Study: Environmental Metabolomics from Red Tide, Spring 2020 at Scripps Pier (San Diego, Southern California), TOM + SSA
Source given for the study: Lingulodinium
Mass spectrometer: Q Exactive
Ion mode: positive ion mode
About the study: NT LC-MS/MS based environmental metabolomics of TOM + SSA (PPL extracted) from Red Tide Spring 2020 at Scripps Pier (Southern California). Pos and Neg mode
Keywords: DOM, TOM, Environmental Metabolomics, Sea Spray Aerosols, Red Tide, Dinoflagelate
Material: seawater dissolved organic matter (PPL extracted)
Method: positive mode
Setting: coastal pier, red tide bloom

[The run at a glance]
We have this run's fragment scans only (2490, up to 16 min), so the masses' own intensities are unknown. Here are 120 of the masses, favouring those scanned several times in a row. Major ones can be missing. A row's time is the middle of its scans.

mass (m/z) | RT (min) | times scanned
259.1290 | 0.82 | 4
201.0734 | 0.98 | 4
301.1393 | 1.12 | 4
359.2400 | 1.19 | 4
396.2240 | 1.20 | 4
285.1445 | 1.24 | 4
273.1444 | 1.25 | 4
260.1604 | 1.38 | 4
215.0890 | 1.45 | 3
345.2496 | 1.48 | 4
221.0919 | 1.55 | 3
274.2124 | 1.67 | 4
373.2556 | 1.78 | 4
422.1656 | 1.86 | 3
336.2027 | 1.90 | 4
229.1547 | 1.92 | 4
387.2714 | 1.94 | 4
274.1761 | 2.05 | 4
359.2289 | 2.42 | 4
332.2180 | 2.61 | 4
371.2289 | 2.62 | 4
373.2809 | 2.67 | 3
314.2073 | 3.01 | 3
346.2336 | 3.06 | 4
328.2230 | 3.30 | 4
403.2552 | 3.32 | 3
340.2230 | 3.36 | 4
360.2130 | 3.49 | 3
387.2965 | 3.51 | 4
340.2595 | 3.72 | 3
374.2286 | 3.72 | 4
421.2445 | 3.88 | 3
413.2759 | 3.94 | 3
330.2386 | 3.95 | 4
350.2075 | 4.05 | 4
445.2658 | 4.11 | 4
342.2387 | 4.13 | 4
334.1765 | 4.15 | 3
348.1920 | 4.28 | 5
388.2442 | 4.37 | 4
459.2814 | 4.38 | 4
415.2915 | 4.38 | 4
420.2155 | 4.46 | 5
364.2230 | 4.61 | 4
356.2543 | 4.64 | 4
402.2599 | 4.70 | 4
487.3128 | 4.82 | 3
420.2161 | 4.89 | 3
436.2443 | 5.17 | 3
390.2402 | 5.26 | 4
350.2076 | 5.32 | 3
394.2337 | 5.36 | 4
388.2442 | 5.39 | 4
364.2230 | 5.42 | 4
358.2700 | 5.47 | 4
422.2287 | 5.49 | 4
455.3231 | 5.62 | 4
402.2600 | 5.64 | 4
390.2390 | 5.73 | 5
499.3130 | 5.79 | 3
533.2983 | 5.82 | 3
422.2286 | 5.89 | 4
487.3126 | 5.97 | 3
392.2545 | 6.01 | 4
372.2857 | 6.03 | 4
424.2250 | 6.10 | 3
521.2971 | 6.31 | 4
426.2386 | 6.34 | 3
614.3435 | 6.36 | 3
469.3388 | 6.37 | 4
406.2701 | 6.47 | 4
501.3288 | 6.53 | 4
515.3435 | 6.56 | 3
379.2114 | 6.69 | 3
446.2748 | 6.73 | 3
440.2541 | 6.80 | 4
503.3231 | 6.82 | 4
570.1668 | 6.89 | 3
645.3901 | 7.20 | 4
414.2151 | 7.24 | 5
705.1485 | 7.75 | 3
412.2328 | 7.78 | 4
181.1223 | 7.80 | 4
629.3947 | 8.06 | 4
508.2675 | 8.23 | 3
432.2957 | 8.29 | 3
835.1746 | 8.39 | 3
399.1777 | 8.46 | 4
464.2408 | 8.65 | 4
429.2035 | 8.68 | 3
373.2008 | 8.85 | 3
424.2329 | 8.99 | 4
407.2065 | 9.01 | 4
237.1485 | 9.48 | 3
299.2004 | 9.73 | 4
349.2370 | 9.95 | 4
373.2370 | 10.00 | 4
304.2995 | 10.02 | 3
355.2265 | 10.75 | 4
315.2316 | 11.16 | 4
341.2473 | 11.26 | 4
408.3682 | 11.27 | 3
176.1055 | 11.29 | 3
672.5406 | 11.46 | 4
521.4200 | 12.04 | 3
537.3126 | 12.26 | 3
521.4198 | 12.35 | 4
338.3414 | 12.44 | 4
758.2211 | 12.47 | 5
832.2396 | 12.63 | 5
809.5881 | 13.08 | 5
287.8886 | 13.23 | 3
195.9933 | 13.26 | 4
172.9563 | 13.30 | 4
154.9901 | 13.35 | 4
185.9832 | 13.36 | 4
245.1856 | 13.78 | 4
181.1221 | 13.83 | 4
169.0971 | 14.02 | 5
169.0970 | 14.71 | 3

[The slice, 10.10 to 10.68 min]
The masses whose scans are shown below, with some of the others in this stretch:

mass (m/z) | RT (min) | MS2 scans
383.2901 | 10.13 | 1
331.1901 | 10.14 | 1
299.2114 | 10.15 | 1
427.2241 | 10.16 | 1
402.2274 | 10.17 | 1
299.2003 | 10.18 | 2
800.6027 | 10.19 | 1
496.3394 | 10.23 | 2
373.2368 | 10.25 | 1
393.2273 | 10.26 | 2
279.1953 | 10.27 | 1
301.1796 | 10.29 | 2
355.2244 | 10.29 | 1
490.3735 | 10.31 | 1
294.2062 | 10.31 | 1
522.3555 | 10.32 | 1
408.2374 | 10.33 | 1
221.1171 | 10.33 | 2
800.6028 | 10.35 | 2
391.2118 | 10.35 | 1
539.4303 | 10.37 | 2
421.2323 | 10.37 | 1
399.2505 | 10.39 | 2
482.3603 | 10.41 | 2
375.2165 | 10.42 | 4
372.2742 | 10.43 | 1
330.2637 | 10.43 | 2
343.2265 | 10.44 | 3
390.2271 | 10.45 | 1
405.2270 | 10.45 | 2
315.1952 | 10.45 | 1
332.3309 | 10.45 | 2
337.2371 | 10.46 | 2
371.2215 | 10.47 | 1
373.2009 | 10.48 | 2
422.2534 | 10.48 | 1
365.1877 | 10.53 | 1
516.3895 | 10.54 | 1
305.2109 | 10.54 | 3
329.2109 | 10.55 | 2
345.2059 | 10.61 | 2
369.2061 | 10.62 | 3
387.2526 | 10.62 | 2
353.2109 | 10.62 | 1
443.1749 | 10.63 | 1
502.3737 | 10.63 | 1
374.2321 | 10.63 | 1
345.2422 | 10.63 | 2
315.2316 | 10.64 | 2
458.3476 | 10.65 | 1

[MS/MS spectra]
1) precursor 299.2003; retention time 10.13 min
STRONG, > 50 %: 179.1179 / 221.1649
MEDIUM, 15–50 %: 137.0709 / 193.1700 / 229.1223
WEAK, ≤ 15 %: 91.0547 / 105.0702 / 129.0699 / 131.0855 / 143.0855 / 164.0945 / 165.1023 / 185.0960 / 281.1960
Ion formula C20H27O2+; adduct and structure open.

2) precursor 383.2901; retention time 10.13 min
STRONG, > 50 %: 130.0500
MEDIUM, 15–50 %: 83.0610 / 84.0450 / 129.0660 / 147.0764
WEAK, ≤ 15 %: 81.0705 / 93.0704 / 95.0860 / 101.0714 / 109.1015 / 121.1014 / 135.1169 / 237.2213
Lipid FA 16:1 amide of glutamine (C21H38N2O4, [M+H]+), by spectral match. Class: N-acyl amide.
Fragment ions: 237.2213 = C16H29O+ | 147.0764 = C5H11N2O3+ | 135.1169 = C10H15+ | 130.0500 = C5H8NO3+ | 129.0660 = C5H9N2O2+ | 121.1014 = C9H13+ | 109.1015 = C8H13+ | 101.0714 = C4H9N2O+ | 95.0860 = C7H11+ | 93.0704 = C7H9+ | 84.0450 = C4H6NO+ | 83.0610 = C4H7N2+ | 81.0705 = C6H9+

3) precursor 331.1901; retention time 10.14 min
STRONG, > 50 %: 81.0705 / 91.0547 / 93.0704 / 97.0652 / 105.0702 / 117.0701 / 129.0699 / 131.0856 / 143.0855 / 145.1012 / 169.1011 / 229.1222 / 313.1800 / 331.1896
Ion formula C20H27O4+; adduct and structure open. (p = 1.00).
Fragment ions: 331.1896 = precursor | 313.1800 = C20H25O3+ (loss of H2O) | 229.1222 = C15H17O2+ | 169.1011 = C13H13+ | 145.1012 = C11H13+ | 143.0855 = C11H11+ | 131.0856 = C10H11+ | 129.0699 = C10H9+ | 117.0701 = C9H9+ | 105.0702 = C8H9+ | 97.0652 = C6H9O+ | 93.0704 = C7H9+ | 91.0547 = C7H7+ | 81.0705 = C6H9+

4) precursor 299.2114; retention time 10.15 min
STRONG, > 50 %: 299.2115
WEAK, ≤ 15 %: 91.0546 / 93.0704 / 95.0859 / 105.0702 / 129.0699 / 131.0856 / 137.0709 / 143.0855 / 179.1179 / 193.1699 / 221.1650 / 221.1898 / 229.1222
Likely formula C19H26N2O ([M+H]+, ion C19H27N2O+). (p = 0.94). Likely class: Diazines.
Fragment ions: 299.2115 = precursor | 221.1898 = C15H25O+ (loss of C4H2N2) | 221.1650 = C13H21N2O+ (loss of C6H6) | 193.1699 = C12H21N2+ | 179.1179 = C10H15N2O+ | 143.0855 = C11H11+ | 137.0709 = C7H9N2O+ | 131.0856 = C10H11+ | 129.0699 = C10H9+ | 105.0702 = C8H9+ | 95.0859 = C7H11+ | 93.0704 = C7H9+ | 91.0546 = C7H7+

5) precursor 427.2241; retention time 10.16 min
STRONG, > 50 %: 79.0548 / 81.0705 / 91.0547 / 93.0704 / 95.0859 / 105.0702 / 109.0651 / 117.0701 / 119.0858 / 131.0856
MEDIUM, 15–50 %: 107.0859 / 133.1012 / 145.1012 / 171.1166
Formula C24H36O4 ([M+K]+), rings plus double bonds: 7. No structure assigned.
Fragment ions: 171.1166 = C13H15+ | 145.1012 = C11H13+ | 133.1012 = C10H13+ | 131.0856 = C10H11+ | 119.0858 = C9H11+ | 117.0701 = C9H9+ | 109.0651 = C7H9O+ | 107.0859 = C8H11+ | 105.0702 = C8H9+ | 95.0859 = C7H11+ | 93.0704 = C7H9+ | 91.0547 = C7H7+ | 81.0705 = C6H9+ | 79.0548 = C6H7+

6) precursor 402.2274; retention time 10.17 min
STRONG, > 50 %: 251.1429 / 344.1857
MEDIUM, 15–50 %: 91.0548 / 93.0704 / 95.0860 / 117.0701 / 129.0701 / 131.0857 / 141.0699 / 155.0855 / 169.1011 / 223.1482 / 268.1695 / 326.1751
Ion formula C23H32NO5+; adduct and structure open. (p = 0.95).
Fragment ions: 344.1857 = C20H26NO4+ (loss of C3H6O) | 326.1751 = C20H24NO3+ (loss of C3H8O2) | 268.1695 = C18H22NO+ | 251.1429 = C18H19O+ | 223.1482 = C17H19+ | 169.1011 = C13H13+ | 155.0855 = C12H11+ | 141.0699 = C11H9+ | 131.0857 = C10H11+ | 129.0701 = C10H9+ | 117.0701 = C9H9+ | 95.0860 = C7H11+ | 93.0704 = C7H9+ | 91.0548 = C7H7+

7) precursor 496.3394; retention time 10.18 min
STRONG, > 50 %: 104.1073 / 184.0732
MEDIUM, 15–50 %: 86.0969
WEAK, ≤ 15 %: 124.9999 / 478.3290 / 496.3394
Fragments are those of a lysophosphatidylcholine. Mass fits LPC 16:0, C24H50NO7P, as [M+H]+.
Fragment ions: 496.3394 = precursor | 478.3290 = C24H49NO6P+ (loss of H2O) | 184.0732 = C5H15NO4P+ | 124.9999 = C2H6O4P+ | 104.1073 = C5H14NO+ | 86.0969 = C5H12N+

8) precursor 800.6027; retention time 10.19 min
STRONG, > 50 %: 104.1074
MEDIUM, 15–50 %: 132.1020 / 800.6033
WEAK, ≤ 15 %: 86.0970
Ion formula probably C48H82NO8+.
Fragment ions: 800.6033 = precursor | 132.1020 = C6H14NO2+ | 104.1074 = C5H14NO+ | 86.0970 = C5H12N+

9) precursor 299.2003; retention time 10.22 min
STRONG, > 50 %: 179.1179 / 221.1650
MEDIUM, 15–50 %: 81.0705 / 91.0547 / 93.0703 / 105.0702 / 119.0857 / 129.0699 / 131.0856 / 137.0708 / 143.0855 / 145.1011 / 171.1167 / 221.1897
Ion formula C20H27O2+; adduct and structure open. (p = 0.99).
Fragment ions: 171.1167 = C13H15+ | 145.1011 = C11H13+ | 143.0855 = C11H11+ | 131.0856 = C10H11+ | 129.0699 = C10H9+ | 119.0857 = C9H11+ | 105.0702 = C8H9+ | 93.0703 = C7H9+ | 91.0547 = C7H7+ | 81.0705 = C6H9+

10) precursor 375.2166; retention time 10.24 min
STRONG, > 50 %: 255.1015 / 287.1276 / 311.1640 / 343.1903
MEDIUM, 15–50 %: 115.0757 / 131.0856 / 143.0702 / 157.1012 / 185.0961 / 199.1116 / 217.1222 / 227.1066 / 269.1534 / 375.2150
Likely formula C22H30O5 ([M+H]+, ion C22H31O5+). (p = 0.85).
Fragment ions: 375.2150 = precursor | 343.1903 = C21H27O4+ (loss of CH4O) | 311.1640 = C20H23O3+ | 287.1276 = C17H19O4+ (loss of C5H12O) | 269.1534 = C18H21O2+ | 227.1066 = C15H15O2+ | 217.1222 = C14H17O2+ | 199.1116 = C14H15O+ | 185.0961 = C13H13O+ | 157.1012 = C12H13+ | 143.0702 = C7H11O3+ | 131.0856 = C10H11+ | 115.0757 = C6H11O2+

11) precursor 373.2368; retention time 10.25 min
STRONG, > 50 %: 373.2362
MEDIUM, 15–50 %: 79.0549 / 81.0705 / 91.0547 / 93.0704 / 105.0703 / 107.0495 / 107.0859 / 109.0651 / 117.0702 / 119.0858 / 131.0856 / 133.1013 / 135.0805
Ion formula C23H33O4+; adduct and structure open. (p = 1.00).
Fragment ions: 373.2362 = precursor | 135.0805 = C9H11O+ | 133.1013 = C10H13+ | 131.0856 = C10H11+ | 119.0858 = C9H11+ | 117.0702 = C9H9+ | 109.0651 = C7H9O+ | 107.0859 = C8H11+ | 107.0495 = C7H7O+ | 105.0703 = C8H9+ | 93.0704 = C7H9+ | 91.0547 = C7H7+ | 81.0705 = C6H9+ | 79.0549 = C6H7+

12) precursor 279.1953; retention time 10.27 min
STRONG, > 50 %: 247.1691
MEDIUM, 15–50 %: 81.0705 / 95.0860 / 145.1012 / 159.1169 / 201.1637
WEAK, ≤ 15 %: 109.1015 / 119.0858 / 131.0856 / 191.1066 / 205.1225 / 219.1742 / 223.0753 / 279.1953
Ion formula C17H27O3+; adduct and structure open. (p = 1.00).
Fragment ions: 279.1953 = precursor | 247.1691 = C16H23O2+ (loss of CH4O) | 219.1742 = C15H23O+ (loss of C2H4O2) | 205.1225 = C13H17O2+ (loss of C4H10O) | 201.1637 = C15H21+ (loss of C2H6O3) | 191.1066 = C12H15O2+ (loss of C5H12O) | 159.1169 = C12H15+ | 145.1012 = C11H13+ | 131.0856 = C10H11+ | 119.0858 = C9H11+ | 109.1015 = C8H13+ | 95.0860 = C7H11+ | 81.0705 = C6H9+

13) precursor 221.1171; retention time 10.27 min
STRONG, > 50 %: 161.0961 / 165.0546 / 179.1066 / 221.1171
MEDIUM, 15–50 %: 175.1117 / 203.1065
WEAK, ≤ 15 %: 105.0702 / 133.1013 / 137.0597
Ion formula C13H17O3+; adduct and structure open. (p = 1.00).
Fragment ions: 221.1171 = precursor | 203.1065 = C13H15O2+ (loss of H2O) | 179.1066 = C11H15O2+ (loss of C2H2O) | 175.1117 = C12H15O+ (loss of CH2O2) | 165.0546 = C9H9O3+ (loss of C4H8) | 161.0961 = C11H13O+ (loss of C2H4O2) | 137.0597 = C8H9O2+ (loss of C5H8O) | 133.1013 = C10H13+ (loss of C3H4O3) | 105.0702 = C8H9+

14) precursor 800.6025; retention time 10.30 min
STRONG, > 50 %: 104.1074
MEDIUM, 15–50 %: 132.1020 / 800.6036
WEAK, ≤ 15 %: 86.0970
Ion formula probably C48H82NO8+.
Fragment ions: 800.6036 = precursor | 132.1020 = C6H14NO2+ | 104.1074 = C5H14NO+ | 86.0970 = C5H12N+

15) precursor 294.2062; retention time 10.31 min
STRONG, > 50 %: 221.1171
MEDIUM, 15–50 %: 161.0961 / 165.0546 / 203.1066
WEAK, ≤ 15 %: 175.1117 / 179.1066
Ion formula C17H28NO3+; adduct and structure open. (p = 1.00). Likely class: Benzene and substituted derivatives.
Fragment ions: 221.1171 = C13H17O3+ (loss of C4H11N) | 179.1066 = C11H15O2+ | 175.1117 = C12H15O+ | 165.0546 = C9H9O3+ | 161.0961 = C11H13O+

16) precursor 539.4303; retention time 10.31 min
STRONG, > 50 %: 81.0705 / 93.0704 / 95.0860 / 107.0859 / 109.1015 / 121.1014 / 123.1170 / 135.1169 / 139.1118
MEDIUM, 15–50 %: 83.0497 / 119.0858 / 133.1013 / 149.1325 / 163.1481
Level 4: C32H58O6 | [M+H]+.
Fragment ions: 163.1481 = C12H19+ | 149.1325 = C11H17+ | 139.1118 = C9H15O+ | 135.1169 = C10H15+ | 133.1013 = C10H13+ | 123.1170 = C9H15+ | 121.1014 = C9H13+ | 119.0858 = C9H11+ | 109.1015 = C8H13+ | 107.0859 = C8H11+ | 95.0860 = C7H11+ | 93.0704 = C7H9+ | 83.0497 = C5H7O+ | 81.0705 = C6H9+

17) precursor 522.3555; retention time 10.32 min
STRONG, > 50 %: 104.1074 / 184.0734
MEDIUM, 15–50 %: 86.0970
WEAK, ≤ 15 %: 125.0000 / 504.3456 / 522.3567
Lipid: LPC 18:1 (C26H52NO7P, [M+H]+). The chain is known only by its carbons and double bonds.
Fragment ions: 522.3567 = precursor | 504.3456 = C26H51NO6P+ (loss of H2O) | 184.0734 = C5H15NO4P+ | 125.0000 = C2H6O4P+ | 104.1074 = C5H14NO+ | 86.0970 = C5H12N+

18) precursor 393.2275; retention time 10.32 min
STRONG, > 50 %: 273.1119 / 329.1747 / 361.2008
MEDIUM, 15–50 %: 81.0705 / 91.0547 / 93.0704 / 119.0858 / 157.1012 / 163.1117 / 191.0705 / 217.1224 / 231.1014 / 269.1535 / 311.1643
Likely formula C22H32O6 ([M+H]+, ion C22H33O6+). (p = 0.79).
Fragment ions: 361.2008 = C21H29O5+ (loss of CH4O) | 329.1747 = C20H25O4+ | 311.1643 = C20H23O3+ | 231.1014 = C14H15O3+ | 217.1224 = C14H17O2+ | 191.0705 = C11H11O3+ | 163.1117 = C11H15O+ | 157.1012 = C12H13+ | 119.0858 = C9H11+ | 93.0704 = C7H9+ | 91.0547 = C7H7+ | 81.0705 = C6H9+

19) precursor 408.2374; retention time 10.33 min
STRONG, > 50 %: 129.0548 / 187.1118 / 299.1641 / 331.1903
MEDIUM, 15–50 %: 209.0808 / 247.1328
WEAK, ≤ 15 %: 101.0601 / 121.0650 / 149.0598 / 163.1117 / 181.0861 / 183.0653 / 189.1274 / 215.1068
Likely formula C22H30O6 ([M+NH4]+, ion C22H34NO6+). (p = 0.93).
Fragment ions: 331.1903 = C20H27O4+ (loss of C2H7NO2) | 299.1641 = C19H23O3+ | 247.1328 = C15H19O3+ | 215.1068 = C14H15O2+ | 209.0808 = C11H13O4+ | 189.1274 = C13H17O+ | 187.1118 = C13H15O+ | 183.0653 = C9H11O4+ | 181.0861 = C10H13O3+ | 163.1117 = C11H15O+ | 149.0598 = C9H9O2+ | 129.0548 = C6H9O3+ | 121.0650 = C8H9O+ | 101.0601 = C5H9O2+

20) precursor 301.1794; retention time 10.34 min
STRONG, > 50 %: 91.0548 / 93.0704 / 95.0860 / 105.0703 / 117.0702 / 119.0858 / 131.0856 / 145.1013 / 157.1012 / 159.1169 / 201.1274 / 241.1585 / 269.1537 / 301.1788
Ion formula C19H25O3+; adduct and structure open. (p = 1.00).
Fragment ions: 301.1788 = precursor | 269.1537 = C18H21O2+ (loss of CH4O) | 241.1585 = C17H21O+ (loss of C2H4O2) | 201.1274 = C14H17O+ | 159.1169 = C12H15+ | 157.1012 = C12H13+ | 145.1013 = C11H13+ | 131.0856 = C10H11+ | 119.0858 = C9H11+ | 117.0702 = C9H9+ | 105.0703 = C8H9+ | 95.0860 = C7H11+ | 93.0704 = C7H9+ | 91.0548 = C7H7+

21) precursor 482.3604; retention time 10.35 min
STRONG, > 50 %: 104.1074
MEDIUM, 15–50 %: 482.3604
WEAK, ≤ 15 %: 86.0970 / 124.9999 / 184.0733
Probably LPC O-16:0, C24H52NO6P, as [M+H]+. (p = 0.84).
Fragment ions: 482.3604 = precursor | 184.0733 = C5H15NO4P+ | 124.9999 = C2H6O4P+ | 104.1074 = C5H14NO+ | 86.0970 = C5H12N+

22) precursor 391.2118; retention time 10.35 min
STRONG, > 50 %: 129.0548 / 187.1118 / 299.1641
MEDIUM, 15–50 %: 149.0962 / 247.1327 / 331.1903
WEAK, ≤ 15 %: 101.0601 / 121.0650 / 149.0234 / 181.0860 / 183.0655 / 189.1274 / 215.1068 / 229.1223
Likely formula C22H30O6 ([M+H]+, ion C22H31O6+). (p = 0.81).
Fragment ions: 331.1903 = C20H27O4+ (loss of C2H4O2) | 299.1641 = C19H23O3+ (loss of C3H8O3) | 247.1327 = C15H19O3+ | 229.1223 = C15H17O2+ | 215.1068 = C14H15O2+ | 189.1274 = C13H17O+ | 187.1118 = C13H15O+ | 183.0655 = C9H11O4+ | 181.0860 = C10H13O3+ | 149.0962 = C10H13O+ | 149.0234 = C8H5O3+ | 129.0548 = C6H9O3+ | 121.0650 = C8H9O+ | 101.0601 = C5H9O2+

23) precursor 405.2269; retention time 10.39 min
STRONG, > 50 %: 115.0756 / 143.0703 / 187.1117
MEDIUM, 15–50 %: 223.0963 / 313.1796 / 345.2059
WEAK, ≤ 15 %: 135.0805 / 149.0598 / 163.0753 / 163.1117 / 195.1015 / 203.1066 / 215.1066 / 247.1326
Ion formula C23H33O6+; adduct and structure open. (p = 1.00).
Fragment ions: 345.2059 = C21H29O4+ (loss of C2H4O2) | 313.1796 = C20H25O3+ (loss of C3H8O3) | 247.1326 = C15H19O3+ | 223.0963 = C12H15O4+ | 215.1066 = C14H15O2+ | 203.1066 = C13H15O2+ | 195.1015 = C11H15O3+ | 187.1117 = C13H15O+ | 163.1117 = C11H15O+ | 163.0753 = C10H11O2+ | 149.0598 = C9H9O2+ | 143.0703 = C7H11O3+ | 135.0805 = C9H11O+ | 115.0756 = C6H11O2+

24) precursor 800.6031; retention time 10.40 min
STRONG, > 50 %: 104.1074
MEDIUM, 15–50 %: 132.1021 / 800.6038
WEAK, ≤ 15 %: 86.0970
Ion formula probably C48H82NO8+.
Fragment ions: 800.6038 = precursor | 132.1021 = C6H14NO2+ | 104.1074 = C5H14NO+ | 86.0970 = C5H12N+

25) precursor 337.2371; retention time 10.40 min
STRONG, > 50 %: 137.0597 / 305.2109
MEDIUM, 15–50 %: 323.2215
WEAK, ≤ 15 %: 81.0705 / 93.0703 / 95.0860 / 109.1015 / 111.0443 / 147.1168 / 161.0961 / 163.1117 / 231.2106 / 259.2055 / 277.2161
Ion formula C20H33O4+; adduct and structure open. (p = 1.00).
Fragment ions: 323.2215 = C19H31O4+ (loss of CH2) | 305.2109 = C19H29O3+ (loss of CH4O) | 277.2161 = C18H29O2+ (loss of C2H4O2) | 259.2055 = C18H27O+ (loss of C2H6O3) | 231.2106 = C17H27+ | 163.1117 = C11H15O+ | 161.0961 = C11H13O+ | 147.1168 = C11H15+ | 137.0597 = C8H9O2+ | 111.0443 = C6H7O2+ | 109.1015 = C8H13+ | 95.0860 = C7H11+ | 93.0703 = C7H9+ | 81.0705 = C6H9+

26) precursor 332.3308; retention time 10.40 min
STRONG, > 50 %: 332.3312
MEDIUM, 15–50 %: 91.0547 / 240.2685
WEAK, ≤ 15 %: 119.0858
Ion formula C23H42N+; adduct and structure open. (p = 1.00). Likely class: Benzene and substituted derivatives.
Fragment ions: 332.3312 = precursor | 240.2685 = C16H34N+ (loss of C7H8) | 119.0858 = C9H11+ | 91.0547 = C7H7+

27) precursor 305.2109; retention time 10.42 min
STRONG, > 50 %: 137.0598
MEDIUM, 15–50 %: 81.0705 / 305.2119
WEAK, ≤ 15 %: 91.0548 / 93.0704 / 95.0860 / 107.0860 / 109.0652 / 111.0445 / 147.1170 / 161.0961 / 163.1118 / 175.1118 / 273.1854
Ion formula C19H29O3+; adduct and structure open. (p = 0.98).
Fragment ions: 305.2119 = precursor | 273.1854 = C18H25O2+ (loss of CH4O) | 175.1118 = C12H15O+ | 163.1118 = C11H15O+ | 161.0961 = C11H13O+ | 147.1170 = C11H15+ | 137.0598 = C8H9O2+ | 111.0445 = C6H7O2+ | 109.0652 = C7H9O+ | 107.0860 = C8H11+ | 95.0860 = C7H11+ | 93.0704 = C7H9+ | 91.0548 = C7H7+ | 81.0705 = C6H9+

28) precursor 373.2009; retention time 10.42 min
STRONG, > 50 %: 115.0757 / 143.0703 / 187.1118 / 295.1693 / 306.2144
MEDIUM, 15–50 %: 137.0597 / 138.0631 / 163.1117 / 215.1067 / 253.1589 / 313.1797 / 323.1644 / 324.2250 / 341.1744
Ion formula C22H29O5+; adduct and structure open. (p = 0.99).
Fragment ions: 341.1744 = C21H25O4+ (loss of CH4O) | 323.1644 = C21H23O3+ | 313.1797 = C20H25O3+ (loss of C2H4O2) | 295.1693 = C20H23O2+ (loss of C2H6O3) | 253.1589 = C18H21O+ | 215.1067 = C14H15O2+ | 187.1118 = C13H15O+ | 163.1117 = C11H15O+ | 143.0703 = C7H11O3+ | 137.0597 = C8H9O2+ | 115.0757 = C6H11O2+

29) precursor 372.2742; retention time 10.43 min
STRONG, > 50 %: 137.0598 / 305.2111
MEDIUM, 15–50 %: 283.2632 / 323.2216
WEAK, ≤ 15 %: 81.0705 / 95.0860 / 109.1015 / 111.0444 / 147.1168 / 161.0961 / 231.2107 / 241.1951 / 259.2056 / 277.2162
Ion formula C20H38NO5+; adduct and structure open. (p = 0.99).
Fragment ions: 323.2216 = C19H31O4+ | 305.2111 = C19H29O3+ | 283.2632 = C18H35O2+ (loss of C2H3NO3) | 277.2162 = C18H29O2+ | 259.2056 = C18H27O+ | 241.1951 = C18H25+ | 231.2107 = C17H27+ | 161.0961 = C11H13O+ | 147.1168 = C11H15+ | 137.0598 = C8H9O2+ | 111.0444 = C6H7O2+ | 109.1015 = C8H13+ | 95.0860 = C7H11+ | 81.0705 = C6H9+

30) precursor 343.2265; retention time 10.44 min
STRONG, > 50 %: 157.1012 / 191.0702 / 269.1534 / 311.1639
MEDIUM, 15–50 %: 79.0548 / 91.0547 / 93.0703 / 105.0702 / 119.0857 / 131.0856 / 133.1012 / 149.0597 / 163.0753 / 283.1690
Ion formula C22H31O3+; adduct and structure open. (p = 1.00).
Fragment ions: 283.1690 = C19H23O2+ (loss of C3H8O) | 269.1534 = C18H21O2+ (loss of C4H10O) | 191.0702 = C11H11O3+ | 163.0753 = C10H11O2+ | 157.1012 = C12H13+ | 149.0597 = C9H9O2+ | 133.1012 = C10H13+ | 131.0856 = C10H11+ | 119.0857 = C9H11+ | 105.0702 = C8H9+ | 93.0703 = C7H9+ | 91.0547 = C7H7+ | 79.0548 = C6H7+

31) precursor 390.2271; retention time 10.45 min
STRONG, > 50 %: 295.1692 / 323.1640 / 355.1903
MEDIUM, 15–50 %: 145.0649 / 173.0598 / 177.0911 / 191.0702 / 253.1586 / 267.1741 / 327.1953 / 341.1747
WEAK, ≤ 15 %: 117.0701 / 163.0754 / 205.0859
Ion formula C22H32NO5+; adduct and structure open. (p = 1.00). Likely class: Prenol lipids.
Fragment ions: 355.1903 = C22H27O4+ (loss of H2O + NH3) | 341.1747 = C21H25O4+ | 327.1953 = C21H27O3+ (loss of CH5NO2) | 323.1640 = C21H23O3+ | 295.1692 = C20H23O2+ | 267.1741 = C19H23O+ | 253.1586 = C18H21O+ | 205.0859 = C12H13O3+ | 191.0702 = C11H11O3+ | 177.0911 = C11H13O2+ | 173.0598 = C11H9O2+ | 163.0754 = C10H11O2+ | 145.0649 = C10H9O+ | 117.0701 = C9H9+

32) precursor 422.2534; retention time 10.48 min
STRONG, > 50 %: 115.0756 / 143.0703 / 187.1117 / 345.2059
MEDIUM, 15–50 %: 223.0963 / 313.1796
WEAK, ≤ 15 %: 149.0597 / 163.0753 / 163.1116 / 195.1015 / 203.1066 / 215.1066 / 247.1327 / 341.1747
Ion formula C23H36NO6+; adduct and structure open. (p = 0.99).
Fragment ions: 345.2059 = C21H29O4+ (loss of C2H7NO2) | 341.1747 = C21H25O4+ | 313.1796 = C20H25O3+ | 247.1327 = C15H19O3+ | 223.0963 = C12H15O4+ | 215.1066 = C14H15O2+ | 203.1066 = C13H15O2+ | 195.1015 = C11H15O3+ | 187.1117 = C13H15O+ | 163.1116 = C11H15O+ | 163.0753 = C10H11O2+ | 149.0597 = C9H9O2+ | 143.0703 = C7H11O3+ | 115.0756 = C6H11O2+

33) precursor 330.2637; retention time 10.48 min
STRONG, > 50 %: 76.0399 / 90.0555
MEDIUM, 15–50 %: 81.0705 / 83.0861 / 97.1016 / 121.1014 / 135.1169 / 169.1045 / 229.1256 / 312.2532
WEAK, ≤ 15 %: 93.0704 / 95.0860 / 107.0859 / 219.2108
Likely formula C18H35NO4 ([M+H]+, ion C18H36NO4+). (p = 0.97). Likely class: Carboxylic acids and derivatives.
Fragment ions: 312.2532 = C18H34NO3+ (loss of H2O) | 219.2108 = C16H27+ | 135.1169 = C10H15+ | 121.1014 = C9H13+ | 107.0859 = C8H11+ | 97.1016 = C7H13+ | 95.0860 = C7H11+ | 93.0704 = C7H9+ | 90.0555 = C3H8NO2+ | 83.0861 = C6H11+ | 81.0705 = C6H9+ | 76.0399 = C2H6NO2+

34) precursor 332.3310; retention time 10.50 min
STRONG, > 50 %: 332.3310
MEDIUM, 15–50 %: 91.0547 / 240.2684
Tentatively Benzyl-dimethyl-tetradecylammonium, CCCCCCCCCCCCCC[N+](C)(C)Cc1ccccc1 or a related isomer (C23H42N, [M]+). (p = 0.60).
Fragment ions: 332.3310 = precursor | 240.2684 = C16H34N+ (loss of C7H8) | 91.0547 = C7H7+

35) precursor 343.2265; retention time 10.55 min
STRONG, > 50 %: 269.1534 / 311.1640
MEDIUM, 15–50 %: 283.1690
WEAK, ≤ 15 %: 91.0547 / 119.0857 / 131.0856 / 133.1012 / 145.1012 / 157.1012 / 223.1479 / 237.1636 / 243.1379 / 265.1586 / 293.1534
Ion formula C22H31O3+; adduct and structure open. (p = 1.00).
Fragment ions: 283.1690 = C19H23O2+ (loss of C3H8O) | 269.1534 = C18H21O2+ (loss of C4H10O) | 265.1586 = C19H21O+ | 243.1379 = C16H19O2+ | 237.1636 = C18H21+ | 223.1479 = C17H19+ | 157.1012 = C12H13+ | 145.1012 = C11H13+ | 133.1012 = C10H13+ | 131.0856 = C10H11+ | 119.0857 = C9H11+ | 91.0547 = C7H7+

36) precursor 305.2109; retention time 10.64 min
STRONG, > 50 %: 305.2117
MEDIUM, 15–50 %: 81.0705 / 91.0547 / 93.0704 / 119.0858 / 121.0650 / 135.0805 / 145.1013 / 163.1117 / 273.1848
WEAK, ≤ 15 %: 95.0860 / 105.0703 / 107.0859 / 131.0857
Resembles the [M+H]+ spectrum of 4-Androsten-11beta-ol-3,17-dione (CC12CC(O)C3C(CCC4=CC(=O)CCC43C)C1CCC2=O, m/z 303.1955); the precursor differs by +H2. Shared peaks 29, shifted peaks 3. So [M+H]+ of C19H28O3. The scaffold is a hypothesis.
Fragment ions: 305.2117 = precursor | 163.1117 = C11H15O+ | 145.1013 = C11H13+ | 135.0805 = C9H11O+ | 131.0857 = C10H11+ | 121.0650 = C8H9O+ | 119.0858 = C9H11+ | 107.0859 = C8H11+ | 105.0703 = C8H9+ | 95.0860 = C7H11+ | 93.0704 = C7H9+ | 91.0547 = C7H7+ | 81.0705 = C6H9+

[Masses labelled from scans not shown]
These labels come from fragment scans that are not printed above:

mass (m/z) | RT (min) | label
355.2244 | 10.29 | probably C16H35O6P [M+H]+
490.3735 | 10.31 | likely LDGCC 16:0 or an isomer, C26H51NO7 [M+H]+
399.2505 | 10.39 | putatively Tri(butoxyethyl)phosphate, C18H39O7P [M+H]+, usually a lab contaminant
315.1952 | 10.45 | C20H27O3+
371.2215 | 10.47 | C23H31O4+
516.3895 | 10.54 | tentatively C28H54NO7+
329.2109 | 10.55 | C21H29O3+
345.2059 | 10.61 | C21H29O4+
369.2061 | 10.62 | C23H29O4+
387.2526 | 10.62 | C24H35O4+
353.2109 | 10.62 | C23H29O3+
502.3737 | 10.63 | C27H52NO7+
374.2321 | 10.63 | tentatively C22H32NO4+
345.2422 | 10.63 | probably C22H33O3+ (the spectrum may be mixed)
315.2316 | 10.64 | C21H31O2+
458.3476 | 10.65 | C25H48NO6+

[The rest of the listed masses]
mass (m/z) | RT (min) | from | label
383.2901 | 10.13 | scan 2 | putatively FA 16:1 amide of glutamine, C21H38N2O4 [M+H]+
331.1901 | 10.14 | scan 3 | C20H27O4+
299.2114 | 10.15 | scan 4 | probably C19H26N2O [M+H]+
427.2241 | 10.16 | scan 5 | probably C24H36O4 [M+K]+
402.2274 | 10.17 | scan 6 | C23H32NO5+
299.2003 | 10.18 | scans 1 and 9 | probably C20H27O2+
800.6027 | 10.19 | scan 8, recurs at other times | tentatively C48H82NO8+ (perhaps background, or a peak's tail)
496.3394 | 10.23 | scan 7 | LPC 16:0, C24H50NO7P [M+H]+
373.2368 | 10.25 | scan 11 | C23H33O4+
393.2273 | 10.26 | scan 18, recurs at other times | probably C22H32O6 [M+H]+ (perhaps background, or a peak's tail)
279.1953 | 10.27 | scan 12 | C17H27O3+
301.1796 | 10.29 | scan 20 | C19H25O3+
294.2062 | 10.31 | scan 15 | C17H28NO3+
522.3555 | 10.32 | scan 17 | LPC 18:1, C26H52NO7P [M+H]+
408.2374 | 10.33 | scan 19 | probably C22H30O6 [M+NH4]+
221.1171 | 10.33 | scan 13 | C13H17O3+
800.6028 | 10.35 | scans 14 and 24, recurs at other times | tentatively C48H82NO8+ (perhaps background, or a peak's tail)
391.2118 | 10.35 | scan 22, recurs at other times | probably C22H30O6 [M+H]+ (perhaps background, or a peak's tail)
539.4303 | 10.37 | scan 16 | probably C32H58O6 [M+H]+
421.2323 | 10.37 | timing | probably [M+Na]+ of the molecule that gives 399.2505 (putatively Tri(butoxyethyl)phosphate), usually a lab contaminant
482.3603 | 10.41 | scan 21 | likely LPC O-16:0, C24H52NO6P [M+H]+
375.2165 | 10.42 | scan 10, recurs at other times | probably C22H30O5 [M+H]+ (perhaps background, or a peak's tail)
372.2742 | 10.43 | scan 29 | C20H38NO5+
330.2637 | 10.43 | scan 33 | probably C18H35NO4 [M+H]+
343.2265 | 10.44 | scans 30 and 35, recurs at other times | C22H31O3+ (perhaps background, or a peak's tail)
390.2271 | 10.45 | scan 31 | C22H32NO5+
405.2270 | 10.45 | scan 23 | C23H33O6+
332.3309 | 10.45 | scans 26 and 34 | tentatively Benzyl-dimethyl-tetradecylammonium or an isomer, C23H42N [M]+, usually a lab contaminant
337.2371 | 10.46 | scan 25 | C20H33O4+
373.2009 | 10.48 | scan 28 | C22H29O5+
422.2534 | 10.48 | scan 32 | C23H36NO6+
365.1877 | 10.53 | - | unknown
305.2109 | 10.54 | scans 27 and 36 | probably C19H28O3 [M+H]+
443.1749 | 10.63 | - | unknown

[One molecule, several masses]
- At 10.39 min, 2 masses probably come from one molecule, putatively Tri(butoxyethyl)phosphate (C18H39O7P), usually a lab contaminant: 399.2505 [M+H]+ and 421.2323 [M+Na]+.